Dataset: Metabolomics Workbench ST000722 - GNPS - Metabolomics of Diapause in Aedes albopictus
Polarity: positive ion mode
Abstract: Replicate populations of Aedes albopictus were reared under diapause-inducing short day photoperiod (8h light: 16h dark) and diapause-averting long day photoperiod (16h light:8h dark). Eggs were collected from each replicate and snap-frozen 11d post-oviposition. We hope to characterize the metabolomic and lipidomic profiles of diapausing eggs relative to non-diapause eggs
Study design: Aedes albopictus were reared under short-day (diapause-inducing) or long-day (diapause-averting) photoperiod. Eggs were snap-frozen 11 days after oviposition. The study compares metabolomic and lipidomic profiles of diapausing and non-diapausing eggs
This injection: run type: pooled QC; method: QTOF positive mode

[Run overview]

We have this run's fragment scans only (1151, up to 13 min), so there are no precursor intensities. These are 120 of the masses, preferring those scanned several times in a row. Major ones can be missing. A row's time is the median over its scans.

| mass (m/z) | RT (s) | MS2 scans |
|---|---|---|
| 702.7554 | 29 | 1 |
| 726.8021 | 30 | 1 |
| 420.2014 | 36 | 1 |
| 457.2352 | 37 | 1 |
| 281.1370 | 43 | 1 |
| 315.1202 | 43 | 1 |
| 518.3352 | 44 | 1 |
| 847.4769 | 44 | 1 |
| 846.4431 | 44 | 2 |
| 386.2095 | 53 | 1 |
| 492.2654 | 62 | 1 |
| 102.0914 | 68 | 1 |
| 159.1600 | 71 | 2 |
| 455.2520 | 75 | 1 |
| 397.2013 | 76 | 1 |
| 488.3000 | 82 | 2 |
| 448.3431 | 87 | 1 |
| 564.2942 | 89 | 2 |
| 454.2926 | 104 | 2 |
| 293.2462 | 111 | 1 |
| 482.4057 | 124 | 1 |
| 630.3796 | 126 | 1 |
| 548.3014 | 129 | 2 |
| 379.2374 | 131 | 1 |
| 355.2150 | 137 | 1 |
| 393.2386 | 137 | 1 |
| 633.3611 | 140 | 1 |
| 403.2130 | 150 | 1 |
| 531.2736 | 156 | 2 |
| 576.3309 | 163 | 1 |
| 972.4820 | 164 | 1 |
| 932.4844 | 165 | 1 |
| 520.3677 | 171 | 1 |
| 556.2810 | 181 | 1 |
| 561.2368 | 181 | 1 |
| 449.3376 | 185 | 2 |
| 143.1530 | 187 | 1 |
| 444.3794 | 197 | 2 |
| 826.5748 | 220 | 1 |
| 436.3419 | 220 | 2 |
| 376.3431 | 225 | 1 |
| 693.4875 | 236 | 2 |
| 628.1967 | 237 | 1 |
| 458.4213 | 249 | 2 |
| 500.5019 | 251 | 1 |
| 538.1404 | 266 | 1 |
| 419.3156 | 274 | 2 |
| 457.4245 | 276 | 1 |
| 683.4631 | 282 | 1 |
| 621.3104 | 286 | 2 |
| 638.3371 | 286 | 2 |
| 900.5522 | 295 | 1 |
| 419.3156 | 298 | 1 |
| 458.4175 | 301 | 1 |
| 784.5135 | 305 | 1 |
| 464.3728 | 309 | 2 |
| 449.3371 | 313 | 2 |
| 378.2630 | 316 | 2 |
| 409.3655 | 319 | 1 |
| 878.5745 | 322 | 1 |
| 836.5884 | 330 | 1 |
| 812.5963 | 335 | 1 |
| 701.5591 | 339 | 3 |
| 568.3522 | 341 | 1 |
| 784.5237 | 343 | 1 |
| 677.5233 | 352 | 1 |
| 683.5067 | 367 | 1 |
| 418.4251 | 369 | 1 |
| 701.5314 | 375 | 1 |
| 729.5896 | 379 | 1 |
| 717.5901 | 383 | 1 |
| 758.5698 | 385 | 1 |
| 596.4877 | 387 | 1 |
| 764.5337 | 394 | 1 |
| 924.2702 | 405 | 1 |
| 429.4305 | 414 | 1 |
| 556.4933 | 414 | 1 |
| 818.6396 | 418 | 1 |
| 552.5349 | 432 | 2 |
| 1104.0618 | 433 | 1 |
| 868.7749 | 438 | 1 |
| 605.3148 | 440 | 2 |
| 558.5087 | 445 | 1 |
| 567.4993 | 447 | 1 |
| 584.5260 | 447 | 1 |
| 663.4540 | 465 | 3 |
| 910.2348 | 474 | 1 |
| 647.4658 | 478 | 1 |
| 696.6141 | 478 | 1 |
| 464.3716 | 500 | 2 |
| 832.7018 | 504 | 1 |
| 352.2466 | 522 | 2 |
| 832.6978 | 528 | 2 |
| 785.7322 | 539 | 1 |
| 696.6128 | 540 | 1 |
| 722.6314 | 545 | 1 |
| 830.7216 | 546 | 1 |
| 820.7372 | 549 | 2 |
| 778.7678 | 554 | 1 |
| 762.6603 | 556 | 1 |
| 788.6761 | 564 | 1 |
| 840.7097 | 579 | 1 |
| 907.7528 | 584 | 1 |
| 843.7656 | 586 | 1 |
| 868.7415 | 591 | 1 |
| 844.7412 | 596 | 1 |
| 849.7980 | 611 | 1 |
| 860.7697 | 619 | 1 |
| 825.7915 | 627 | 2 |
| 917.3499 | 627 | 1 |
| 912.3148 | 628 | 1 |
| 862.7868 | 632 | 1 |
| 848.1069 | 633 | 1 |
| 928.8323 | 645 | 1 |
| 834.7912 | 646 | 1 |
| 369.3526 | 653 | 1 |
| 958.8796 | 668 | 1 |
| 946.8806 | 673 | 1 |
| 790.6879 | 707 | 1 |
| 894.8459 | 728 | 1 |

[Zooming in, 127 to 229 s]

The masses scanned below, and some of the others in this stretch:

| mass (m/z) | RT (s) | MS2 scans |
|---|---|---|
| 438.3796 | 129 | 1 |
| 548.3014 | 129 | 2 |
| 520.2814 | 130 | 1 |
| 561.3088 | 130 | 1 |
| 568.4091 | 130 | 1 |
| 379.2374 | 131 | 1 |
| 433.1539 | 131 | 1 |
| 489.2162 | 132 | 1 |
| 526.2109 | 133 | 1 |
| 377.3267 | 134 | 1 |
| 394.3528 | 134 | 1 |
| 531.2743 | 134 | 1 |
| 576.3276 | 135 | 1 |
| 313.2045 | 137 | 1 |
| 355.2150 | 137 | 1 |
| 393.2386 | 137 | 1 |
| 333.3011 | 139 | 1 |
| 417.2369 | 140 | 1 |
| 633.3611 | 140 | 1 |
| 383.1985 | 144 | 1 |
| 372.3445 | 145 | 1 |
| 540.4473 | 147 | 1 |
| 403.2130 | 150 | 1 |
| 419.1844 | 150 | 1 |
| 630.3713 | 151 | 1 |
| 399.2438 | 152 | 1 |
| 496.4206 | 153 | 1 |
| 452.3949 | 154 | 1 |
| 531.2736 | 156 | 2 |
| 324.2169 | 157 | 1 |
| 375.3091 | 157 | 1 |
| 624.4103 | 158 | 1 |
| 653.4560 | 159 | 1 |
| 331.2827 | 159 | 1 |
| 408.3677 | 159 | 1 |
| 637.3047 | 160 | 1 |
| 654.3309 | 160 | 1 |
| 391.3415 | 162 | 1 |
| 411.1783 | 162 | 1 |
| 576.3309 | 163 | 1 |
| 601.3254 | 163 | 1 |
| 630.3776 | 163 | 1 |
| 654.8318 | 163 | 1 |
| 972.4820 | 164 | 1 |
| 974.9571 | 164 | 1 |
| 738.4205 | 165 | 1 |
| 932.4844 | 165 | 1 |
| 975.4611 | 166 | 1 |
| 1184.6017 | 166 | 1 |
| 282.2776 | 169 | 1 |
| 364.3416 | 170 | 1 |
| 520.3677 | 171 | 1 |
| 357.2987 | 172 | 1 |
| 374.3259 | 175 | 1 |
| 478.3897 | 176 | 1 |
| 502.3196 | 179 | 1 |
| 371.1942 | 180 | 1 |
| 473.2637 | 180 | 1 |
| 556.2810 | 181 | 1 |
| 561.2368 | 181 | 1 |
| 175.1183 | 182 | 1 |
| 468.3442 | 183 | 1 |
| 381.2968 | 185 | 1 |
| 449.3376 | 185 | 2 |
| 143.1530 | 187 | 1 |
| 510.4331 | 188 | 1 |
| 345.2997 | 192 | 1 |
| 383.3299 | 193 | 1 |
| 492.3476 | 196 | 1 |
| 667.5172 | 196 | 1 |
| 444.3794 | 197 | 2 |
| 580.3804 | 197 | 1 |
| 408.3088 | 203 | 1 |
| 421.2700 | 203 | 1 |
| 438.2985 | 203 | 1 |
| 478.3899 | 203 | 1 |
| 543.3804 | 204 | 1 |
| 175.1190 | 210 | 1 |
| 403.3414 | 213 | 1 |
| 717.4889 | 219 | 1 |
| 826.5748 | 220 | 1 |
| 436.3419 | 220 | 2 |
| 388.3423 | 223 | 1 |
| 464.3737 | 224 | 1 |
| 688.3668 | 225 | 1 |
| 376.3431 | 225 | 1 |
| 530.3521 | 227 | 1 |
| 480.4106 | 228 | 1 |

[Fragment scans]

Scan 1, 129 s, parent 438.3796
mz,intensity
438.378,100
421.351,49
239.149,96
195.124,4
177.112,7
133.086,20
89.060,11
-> C23H52NO6+; most likely C23H48O6 as [M+NH4]+. No structure assigned. Likely class: Organooxygen compounds.
Fragment ions: 438.378 C23H52NO6+ (precursor); 421.351 C23H49O6+ (NH3 lost); 239.149 C10H23O6+ (C13H29N lost)
Structure candidates for C23H48O6 [M+NH4]+, most likely first: 2-[2-[2-[2-(2-tridecoxyethoxy)ethoxy]ethoxy]ethoxy]ethanol, CCCCCCCCCCCCCOCCOCCOCCOCCOCCO: 20%; CCCCCCCCCCCC(C)OCCOCCOCCOCCOCCO (in silico): 8%; CC(C)CC(C)CCCC(C)CCOCCOCCOCCOCCOCCO: 3%; something else: 69%

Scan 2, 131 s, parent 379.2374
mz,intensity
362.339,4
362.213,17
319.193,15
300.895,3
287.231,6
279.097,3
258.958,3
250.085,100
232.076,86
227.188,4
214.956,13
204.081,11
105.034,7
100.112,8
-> C24H27NO2, seen as [M+NH4]+; assigned to Octocrylene, CCCCC(CC)COC(=O)C(C#N)=C(c1ccccc1)c1ccccc1. Likely class: Benzene and substituted derivatives.
Fragment ions: 362.213 C24H28NO2+ (NH3 lost); 319.193 C22H25NO+•; 250.085 C16H12NO2+ (C8H19N lost); 204.081 C15H10N+ (C9H21NO2 lost); 105.034 C7H5O+; 100.112 C6H14N+
Structure candidates for C24H27NO2 [M+NH4]+, most likely first: Octocrylene, CCCCC(CC)COC(=O)C(C#N)=C(c1ccccc1)c1ccccc1: 91%; something else: 9%

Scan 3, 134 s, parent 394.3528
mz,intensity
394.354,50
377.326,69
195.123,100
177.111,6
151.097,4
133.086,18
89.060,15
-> C21H48NO5+; most likely C21H44O5 as [M+NH4]+. No structure assigned. Likely class: Organooxygen compounds.
Fragment ions: 394.354 C21H48NO5+ (precursor); 377.326 C21H45O5+ (NH3 lost); 195.123 C8H19O5+ (C13H29N lost); 151.097 C6H15O4+
Structure candidates for C21H44O5 [M+NH4]+, most likely first: 2-[2-[2-(2-tridecoxyethoxy)ethoxy]ethoxy]ethanol, CCCCCCCCCCCCCOCCOCCOCCOCCO: 26%; 2-[2-[2-[2-(11-methyldodecoxy)ethoxy]ethoxy]ethoxy]ethanol, CC(C)CCCCCCCCCCOCCOCCOCCOCCO: 3%; something else: 71%

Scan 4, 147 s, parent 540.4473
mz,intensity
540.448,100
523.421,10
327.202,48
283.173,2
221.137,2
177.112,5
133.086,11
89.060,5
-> C28H62NO8+; most likely C28H58O8 as [M+NH4]+. No structure assigned.
Fragment ions: 540.448 C28H62NO8+ (precursor); 523.421 C28H59O8+ (NH3 lost); 327.202 C14H31O8+
Structure candidates for C28H58O8 [M+NH4]+, most likely first: CCCCCCCCCCCCCCOCCOCCOCCOCCOCCOCCOCCO: 26%; CCCCCCCCCCCCC(C)OCCOCCOCCOCCOCCOCCOCCO (in silico): 6%; something else: 68%

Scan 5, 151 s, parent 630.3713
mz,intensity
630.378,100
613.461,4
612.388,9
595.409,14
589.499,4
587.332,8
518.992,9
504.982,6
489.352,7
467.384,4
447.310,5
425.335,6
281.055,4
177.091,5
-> Precursor loses C2H8NO4P to 489.352.

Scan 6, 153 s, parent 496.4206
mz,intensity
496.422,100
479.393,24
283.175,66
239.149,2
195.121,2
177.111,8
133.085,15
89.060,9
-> C26H58NO7+; most likely C26H54O7 as [M+NH4]+. No structure assigned. Likely class: Organooxygen compounds.
Fragment ions: 496.422 C26H58NO7+ (precursor); 479.393 C26H55O7+ (NH3 lost); 283.175 C12H27O7+

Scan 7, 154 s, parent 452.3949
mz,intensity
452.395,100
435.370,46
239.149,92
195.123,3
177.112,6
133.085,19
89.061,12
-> C24H54NO6+; most likely C24H50O6 as [M+NH4]+. No structure assigned. Likely class: Organooxygen compounds.
Fragment ions: 452.395 C24H54NO6+ (precursor); 435.370 C24H51O6+ (NH3 lost); 239.149 C10H23O6+
Structure candidates for C24H50O6 [M+NH4]+, most likely first: CCCCCCCCCCCCCCOCCOCCOCCOCCOCCO: 43%; CCCCCCCCCCCCC(C)OCCOCCOCCOCCOCCO (in silico): 5%; something else: 52%

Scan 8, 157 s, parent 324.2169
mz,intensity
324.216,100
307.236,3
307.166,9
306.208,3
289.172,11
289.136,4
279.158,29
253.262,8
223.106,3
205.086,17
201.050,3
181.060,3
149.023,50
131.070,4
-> Precursor loses C2H7N to 279.158. Candidate ion formulas, none certain: C18H30NO4+, score 0.77. The first would be C18H29NO4 as [M+H]+. Assuming C18H30NO4+: peaks explained: 306.208 C18H28NO3+, 279.158 C16H23O4+, 149.023 C8H5O3+, 131.070 C6H11O3+.

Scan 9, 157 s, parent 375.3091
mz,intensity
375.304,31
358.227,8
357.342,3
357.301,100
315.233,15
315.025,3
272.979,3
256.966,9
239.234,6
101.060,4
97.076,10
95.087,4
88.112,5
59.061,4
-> By mass alone: 97.076 C5H9N2+, 88.112 C5H14N+. Candidate ion formulas, none certain: C21H43O5+, score 0.49.

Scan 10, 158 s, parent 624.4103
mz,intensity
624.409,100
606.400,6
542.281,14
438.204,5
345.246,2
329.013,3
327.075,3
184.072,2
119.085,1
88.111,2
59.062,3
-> Precursor loses H2O to 606.400. By mass alone: 119.085 C9H11+, 88.111 C5H14N+.

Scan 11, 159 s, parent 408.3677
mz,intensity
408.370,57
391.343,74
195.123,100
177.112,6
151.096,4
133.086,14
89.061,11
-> [M+NH4]+ of C22H46O5; a weak lead is 2-[2-[2-(2-tetradecoxyethoxy)ethoxy]ethoxy]ethanol, CCCCCCCCCCCCCCOCCOCCOCCOCCO or something close to it. Likely class: Organooxygen compounds.
Fragment ions: 408.370 C22H50NO5+ (precursor); 391.343 C22H47O5+ (NH3 lost); 195.123 C8H19O5+

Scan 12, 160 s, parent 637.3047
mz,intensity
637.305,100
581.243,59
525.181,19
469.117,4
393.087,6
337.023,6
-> Ion formula probably C33H51O8P2+. Another ion of the same compound would help confirm this.
Fragment ions: 637.305 C33H51O8P2+ (precursor); 581.243 C29H43O8P2+ (C4H8 lost); 525.181 C25H35O8P2+ (C8H16 lost); 469.117 C21H27O8P2+ (C12H24 lost); 393.087 C15H23O8P2+

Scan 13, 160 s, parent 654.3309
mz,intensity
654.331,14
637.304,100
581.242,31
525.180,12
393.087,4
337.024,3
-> [M+NH4]+ of C33H50O8P2; best candidate, uncertain: CC(C)(C)c1ccc(OP2(=O)OCC3(CO2)COP(=O)(Oc2ccc(C(C)(C)C)cc2C(C)(C)C)OC3)c(C(C)(C)C)c1.
Fragment ions: 654.331 C33H54NO8P2+ (precursor); 637.304 C33H51O8P2+ (NH3 lost); 581.242 C29H43O8P2+ (C4H11N lost); 525.180 C25H35O8P2+ (C8H19N lost)
Structure candidates for C33H50O8P2 [M+NH4]+, most likely first: CC(C)(C)c1ccc(OP2(=O)OCC3(CO2)COP(=O)(Oc2ccc(C(C)(C)C)cc2C(C)(C)C)OC3)c(C(C)(C)C)c1: 63%; something else: 37%

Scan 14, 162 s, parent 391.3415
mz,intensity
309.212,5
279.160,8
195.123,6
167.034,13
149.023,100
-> Appears at about the same time as scan 11, and the two masses fit one molecule, C22H46O5, as [M+NH4]+ there and [M+H]+ here. The ion is then C22H47O5+.

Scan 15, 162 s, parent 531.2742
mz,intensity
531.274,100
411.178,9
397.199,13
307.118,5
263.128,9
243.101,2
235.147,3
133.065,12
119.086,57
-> By mass alone: 119.086 C9H11+. Candidate ion formulas, none certain: C33H39O6+, score 0.28.

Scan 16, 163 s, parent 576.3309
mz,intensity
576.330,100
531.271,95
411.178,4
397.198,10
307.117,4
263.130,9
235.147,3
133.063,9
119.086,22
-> Precursor loses C2H7N to 531.271. By mass alone: 119.086 C9H11+.

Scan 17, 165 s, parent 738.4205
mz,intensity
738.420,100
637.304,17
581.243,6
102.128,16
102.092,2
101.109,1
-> By mass alone: 102.128 C6H16N+, 102.092 C5H12NO+.

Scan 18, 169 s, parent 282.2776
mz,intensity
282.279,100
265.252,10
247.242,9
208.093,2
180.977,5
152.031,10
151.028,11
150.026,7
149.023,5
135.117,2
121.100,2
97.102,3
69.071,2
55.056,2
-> Ion formula probably C18H36NO+.

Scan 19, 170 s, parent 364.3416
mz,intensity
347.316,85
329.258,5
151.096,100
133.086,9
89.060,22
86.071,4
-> Likely 2-[2-(2-tetradecoxyethoxy)ethoxy]ethanol, CCCCCCCCCCCCCCOCCOCCOCCO or a close isomer (C20H42O4, [M+NH4]+). Likely class: Organooxygen compounds.
Fragment ions: 347.316 C20H43O4+ (NH3 lost); 151.096 C6H15O4+

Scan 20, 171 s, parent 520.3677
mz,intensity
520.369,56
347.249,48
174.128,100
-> Ion formula C36H46N3+; adduct and structure open.
Fragment ions: 520.369 C36H46N3+ (precursor); 347.249 C24H31N2+ (C12H15N lost); 174.128 C12H16N+

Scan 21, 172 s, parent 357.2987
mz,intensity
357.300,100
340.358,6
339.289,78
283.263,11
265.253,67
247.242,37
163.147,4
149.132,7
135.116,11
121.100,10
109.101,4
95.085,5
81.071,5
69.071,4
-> MG 18:1, C21H40O4, [M+H]+ (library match). Double-bond position and branching are not determined.
Fragment ions: 357.300 C21H41O4+ (precursor); 339.289 C21H39O3+ (H2O lost); 283.263 C18H35O2+ (C3H6O2 lost); 265.253 C18H33O+ (C3H8O3 lost); 247.242 C18H31+; 149.132 C11H17+; 135.116 C10H15+; 121.100 C9H13+; 109.101 C8H13+; 95.085 C7H11+

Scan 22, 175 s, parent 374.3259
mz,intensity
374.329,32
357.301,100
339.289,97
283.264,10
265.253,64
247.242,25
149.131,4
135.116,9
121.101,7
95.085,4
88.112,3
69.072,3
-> Comes out with scan 21, and the two masses fit one molecule, C21H40O4, as [M+H]+ there and [M+NH4]+ here. Lipid MG 18:1 (C21H40O4, [M+NH4]+); chains and positions are not fixed.
Fragment ions: 374.329 C21H44NO4+ (precursor); 357.301 C21H41O4+ (NH3 lost); 339.289 C21H39O3+ (H2O + NH3 lost); 283.264 C18H35O2+ (C3H9NO2 lost); 265.253 C18H33O+; 247.242 C18H31+; 149.131 C11H17+; 135.116 C10H15+; 121.101 C9H13+

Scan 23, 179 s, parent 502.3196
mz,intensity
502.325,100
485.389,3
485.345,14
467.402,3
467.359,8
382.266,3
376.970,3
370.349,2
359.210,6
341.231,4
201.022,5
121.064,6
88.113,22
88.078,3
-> By mass alone: 88.113 C5H14N+.

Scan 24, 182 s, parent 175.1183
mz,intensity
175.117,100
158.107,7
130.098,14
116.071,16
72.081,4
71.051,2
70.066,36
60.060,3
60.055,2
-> Precursor loses CH3NO to 130.098. By mass alone: 116.071 C5H10NO2+, 72.081 C4H10N+.

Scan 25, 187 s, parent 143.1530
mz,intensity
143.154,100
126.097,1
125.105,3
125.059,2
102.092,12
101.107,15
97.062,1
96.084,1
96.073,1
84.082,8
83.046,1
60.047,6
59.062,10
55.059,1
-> By mass alone: 101.107 C5H13N2+.

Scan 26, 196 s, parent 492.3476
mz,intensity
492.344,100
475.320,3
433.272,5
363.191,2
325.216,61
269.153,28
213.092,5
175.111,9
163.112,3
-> C32H46NO3+; most likely C32H42O3 as [M+NH4]+. No structure assigned.
Fragment ions: 492.344 C32H46NO3+ (precursor); 475.320 C32H43O3+ (NH3 lost); 433.272 C29H37O3+ (C3H9N lost); 325.216 C22H29O2+ (C10H17NO lost); 269.153 C18H21O2+; 213.092 C14H13O2+; 175.111 C12H15O+; 163.112 C11H15O+
Structure candidates for C32H42O3 [M+NH4]+, most likely first: 1-[1,1-bis(4-butoxyphenyl)ethyl]-4-butoxybenzene, CCCCOc1ccc(C(C)(c2ccc(OCCCC)cc2)c2ccc(OCCCC)cc2)cc1: 7%; CC(C)(C)c1ccc(O)c(Cc2cc(C(C)(C)C)cc(Cc3cc(C(C)(C)C)ccc3O)c2O)c1: 5%; something else: 88%

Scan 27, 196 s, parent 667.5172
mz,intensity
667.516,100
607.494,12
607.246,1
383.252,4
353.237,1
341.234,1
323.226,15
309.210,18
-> Precursor loses C2H4O2 to 607.494. Candidate ion formulas, none certain: C38H72N2O5P+, score 0.08.

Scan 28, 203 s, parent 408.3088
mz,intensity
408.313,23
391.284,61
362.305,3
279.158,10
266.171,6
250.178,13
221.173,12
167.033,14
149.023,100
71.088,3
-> C24H42NO4+; most likely C24H38O4 as [M+NH4]+. No structure assigned. Likely class: Benzene and substituted derivatives.
Fragment ions: 408.313 C24H42NO4+ (precursor); 391.284 C24H39O4+ (NH3 lost); 279.158 C16H23O4+ (C8H19N lost); 167.033 C8H7O4+; 149.023 C8H5O3+

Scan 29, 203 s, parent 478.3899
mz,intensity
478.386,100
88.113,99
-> Ion formula probably C29H52NO4+. Likely class: Steroids and steroid derivatives.
Fragment ions: 478.386 C29H52NO4+ (precursor); 88.113 C5H14N+

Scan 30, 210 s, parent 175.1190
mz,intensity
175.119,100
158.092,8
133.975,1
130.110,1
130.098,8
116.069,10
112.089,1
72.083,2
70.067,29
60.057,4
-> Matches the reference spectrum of Arginine. Formula C6H14N4O2, ion [M+H]+, structure N=C(N)NCCCC(N)C(=O)O. Class: Organic acids and derivatives / Carboxylic acids and derivatives.
Fragment ions: 175.119 C6H15N4O2+ (precursor); 158.092 C6H12N3O2+ (NH3 lost); 130.098 C5H12N3O+ (CH3NO lost)

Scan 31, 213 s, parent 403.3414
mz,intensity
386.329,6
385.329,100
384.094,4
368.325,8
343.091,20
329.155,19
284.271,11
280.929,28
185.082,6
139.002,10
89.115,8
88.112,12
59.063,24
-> Precursor loses H2O to 385.329. By mass alone: 88.112 C5H14N+.

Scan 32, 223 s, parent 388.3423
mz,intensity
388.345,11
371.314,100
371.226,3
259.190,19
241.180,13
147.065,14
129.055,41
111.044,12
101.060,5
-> Ion formula C22H46NO4+; adduct and structure open.
Fragment ions: 388.345 C22H46NO4+ (precursor); 371.314 C22H43O4+ (NH3 lost); 259.190 C14H27O4+ (C8H19N lost); 147.065 C6H11O4+; 129.055 C6H9O3+; 111.044 C6H7O2+; 101.060 C5H9O2+

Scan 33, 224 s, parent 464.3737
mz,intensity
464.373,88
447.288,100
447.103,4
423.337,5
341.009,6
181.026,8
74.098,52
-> Ion formula probably C28H50NO4+. This scan alone may not settle the call. Much of the strong signal is not assigned to this ion.

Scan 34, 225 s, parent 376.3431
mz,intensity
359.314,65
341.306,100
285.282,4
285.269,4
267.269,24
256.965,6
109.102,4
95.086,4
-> C21H46NO4+; most likely C21H42O4 as [M+NH4]+. No structure assigned. Likely class: Glycerolipids.
Fragment ions: 359.314 C21H43O4+ (NH3 lost); 341.306 C21H41O3+ (H2O + NH3 lost); 267.269 C18H35O+; 95.086 C7H11+

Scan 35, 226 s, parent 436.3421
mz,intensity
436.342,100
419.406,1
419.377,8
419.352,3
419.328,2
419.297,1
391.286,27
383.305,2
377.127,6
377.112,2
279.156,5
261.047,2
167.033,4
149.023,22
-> C26H46NO4+; most likely C26H42O4 as [M+NH4]+. No structure assigned. Likely class: Benzene and substituted derivatives. This scan alone may not settle the call.
Fragment ions: 436.342 C26H46NO4+ (precursor); 391.286 C24H39O4+ (C2H7N lost); 167.033 C8H7O4+; 149.023 C8H5O3+

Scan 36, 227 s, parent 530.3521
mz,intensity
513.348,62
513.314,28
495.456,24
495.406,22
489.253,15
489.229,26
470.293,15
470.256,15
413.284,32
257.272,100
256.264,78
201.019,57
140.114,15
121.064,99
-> Ion formula probably C28H52NO6S+.
Fragment ions: 513.348 C28H51NO5S+•; 470.293 C25H44NO5S+ (C3H8O lost); 256.264 C16H34NO+; 121.064 C8H9O+

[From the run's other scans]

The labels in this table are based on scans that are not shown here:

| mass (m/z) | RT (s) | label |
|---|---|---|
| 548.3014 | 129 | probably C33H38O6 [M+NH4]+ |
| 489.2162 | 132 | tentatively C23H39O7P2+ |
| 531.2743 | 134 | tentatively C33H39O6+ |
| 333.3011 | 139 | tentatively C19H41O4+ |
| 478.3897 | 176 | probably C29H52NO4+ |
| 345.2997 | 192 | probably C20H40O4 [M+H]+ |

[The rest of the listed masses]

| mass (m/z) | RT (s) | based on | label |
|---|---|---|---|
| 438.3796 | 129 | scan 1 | probably C23H48O6 [M+NH4]+, in a PEG-type series, so probably a contaminant |
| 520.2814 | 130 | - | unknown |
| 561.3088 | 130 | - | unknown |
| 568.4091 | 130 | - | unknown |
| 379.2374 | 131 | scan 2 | Octocrylene, C24H27NO2 [M+NH4]+, usually a lab contaminant |
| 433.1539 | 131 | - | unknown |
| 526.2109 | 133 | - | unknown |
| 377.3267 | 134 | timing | probably [M+H]+ of the molecule that gives 394.3528 (C21H44O5), in a PEG-type series, so probably a contaminant |
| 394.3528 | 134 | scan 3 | probably C21H44O5 [M+NH4]+, in a PEG-type series, so probably a contaminant |
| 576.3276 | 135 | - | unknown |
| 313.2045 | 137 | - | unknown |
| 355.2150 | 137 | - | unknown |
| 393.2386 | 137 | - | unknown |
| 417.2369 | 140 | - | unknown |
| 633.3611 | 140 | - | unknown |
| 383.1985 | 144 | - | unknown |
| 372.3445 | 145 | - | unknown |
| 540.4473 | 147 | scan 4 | probably C28H58O8 [M+NH4]+, in a PEG-type series, so probably a contaminant |
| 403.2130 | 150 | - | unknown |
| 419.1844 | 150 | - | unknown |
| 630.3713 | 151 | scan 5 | unknown |
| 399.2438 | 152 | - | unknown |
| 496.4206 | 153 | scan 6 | probably C26H54O7 [M+NH4]+, in a PEG-type series, so probably a contaminant |
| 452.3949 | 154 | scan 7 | probably C24H50O6 [M+NH4]+, in a PEG-type series, so probably a contaminant |
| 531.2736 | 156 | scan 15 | unknown |
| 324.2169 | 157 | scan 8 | unknown |
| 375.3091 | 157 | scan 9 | unknown |
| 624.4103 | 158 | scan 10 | unknown |
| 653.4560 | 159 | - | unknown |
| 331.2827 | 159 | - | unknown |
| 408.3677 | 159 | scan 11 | tentatively 2-[2-[2-(2-tetradecoxyethoxy)ethoxy]ethoxy]ethanol or an isomer, C22H46O5 [M+NH4]+, usually a lab contaminant |
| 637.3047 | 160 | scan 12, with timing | probably [M+H]+ of the molecule that gives 654.3309 (C33H50O8P2), usually a lab contaminant |
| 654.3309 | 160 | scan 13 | tentatively CC(C)(C)c1ccc(OP2(=O)OCC3(CO2)COP(=O)(Oc2ccc(C(C)(C)C)cc2C(C)(C)C)OC3)c(C(C)(C)C)c1, C33H50O8P2 [M+NH4]+, usually a lab contaminant |
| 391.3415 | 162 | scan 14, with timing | probably [M+H]+ of the molecule that gives 408.3677 (C22H46O5), usually a lab contaminant |
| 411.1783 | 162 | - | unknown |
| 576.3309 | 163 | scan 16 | unknown |
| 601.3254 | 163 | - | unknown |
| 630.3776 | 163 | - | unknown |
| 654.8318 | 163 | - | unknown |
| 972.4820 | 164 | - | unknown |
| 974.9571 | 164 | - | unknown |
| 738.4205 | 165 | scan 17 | unknown |
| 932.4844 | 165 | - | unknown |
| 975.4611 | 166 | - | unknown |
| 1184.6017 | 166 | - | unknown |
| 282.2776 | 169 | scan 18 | tentatively C18H36NO+ |
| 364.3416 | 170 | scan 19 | likely 2-[2-(2-tetradecoxyethoxy)ethoxy]ethanol or an isomer, C20H42O4 [M+NH4]+, usually a lab contaminant |
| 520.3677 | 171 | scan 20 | C36H46N3+ |
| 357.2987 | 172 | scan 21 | putatively MG 18:1, C21H40O4 [M+H]+ |
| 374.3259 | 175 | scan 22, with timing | probably [M+NH4]+ of the molecule that gives 357.2987 (putatively MG 18:1) |
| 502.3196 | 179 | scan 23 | unknown |
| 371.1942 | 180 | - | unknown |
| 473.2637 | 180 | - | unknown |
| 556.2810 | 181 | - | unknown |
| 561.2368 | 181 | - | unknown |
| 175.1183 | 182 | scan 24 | unknown |
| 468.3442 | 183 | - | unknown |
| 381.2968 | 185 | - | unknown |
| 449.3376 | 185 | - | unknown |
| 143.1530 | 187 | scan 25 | unknown |
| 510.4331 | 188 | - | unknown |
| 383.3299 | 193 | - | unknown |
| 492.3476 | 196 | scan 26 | probably C32H42O3 [M+NH4]+ |
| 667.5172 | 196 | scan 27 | unknown |
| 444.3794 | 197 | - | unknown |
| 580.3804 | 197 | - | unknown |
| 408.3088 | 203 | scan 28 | probably C24H38O4 [M+NH4]+ |
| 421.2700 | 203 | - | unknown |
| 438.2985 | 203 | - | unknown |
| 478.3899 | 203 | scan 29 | tentatively C29H52NO4+ |
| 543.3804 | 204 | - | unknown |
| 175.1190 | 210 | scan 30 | putatively Arginine, C6H14N4O2 [M+H]+ |
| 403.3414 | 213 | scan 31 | unknown |
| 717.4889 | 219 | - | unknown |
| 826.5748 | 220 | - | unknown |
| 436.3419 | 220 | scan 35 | probably C26H42O4 [M+NH4]+ |
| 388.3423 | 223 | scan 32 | C22H46NO4+ |
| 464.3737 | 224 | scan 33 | tentatively C28H50NO4+ (the spectrum may be mixed) |
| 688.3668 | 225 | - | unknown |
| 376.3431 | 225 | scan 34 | probably C21H42O4 [M+NH4]+ |
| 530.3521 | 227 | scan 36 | tentatively C28H52NO6S+ |
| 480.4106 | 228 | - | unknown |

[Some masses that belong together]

- At 134 s, 2 masses probably come from one molecule, C21H44O5, in a PEG-type series, so probably a contaminant: 394.3528 [M+NH4]+ and 377.3267 [M+H]+.
- At 159 s, 2 masses probably come from one molecule, tentatively 2-[2-[2-(2-tetradecoxyethoxy)ethoxy]ethoxy]ethanol or an isomer (C22H46O5), usually a lab contaminant: 408.3677 [M+NH4]+ and 391.3415 [M+H]+.
- At 160 s, 2 masses probably come from one molecule, tentatively CC(C)(C)c1ccc(OP2(=O)OCC3(CO2)COP(=O)(Oc2ccc(C(C)(C)C)cc2C(C)(C)C)OC3)c(C(C)(C)C)c1 (C33H50O8P2), usually a lab contaminant: 654.3309 [M+NH4]+ and 637.3047 [M+H]+.
- At 172 s, 2 masses probably come from one molecule, putatively MG 18:1 (C21H40O4): 357.2987 [M+H]+ and 374.3259 [M+NH4]+.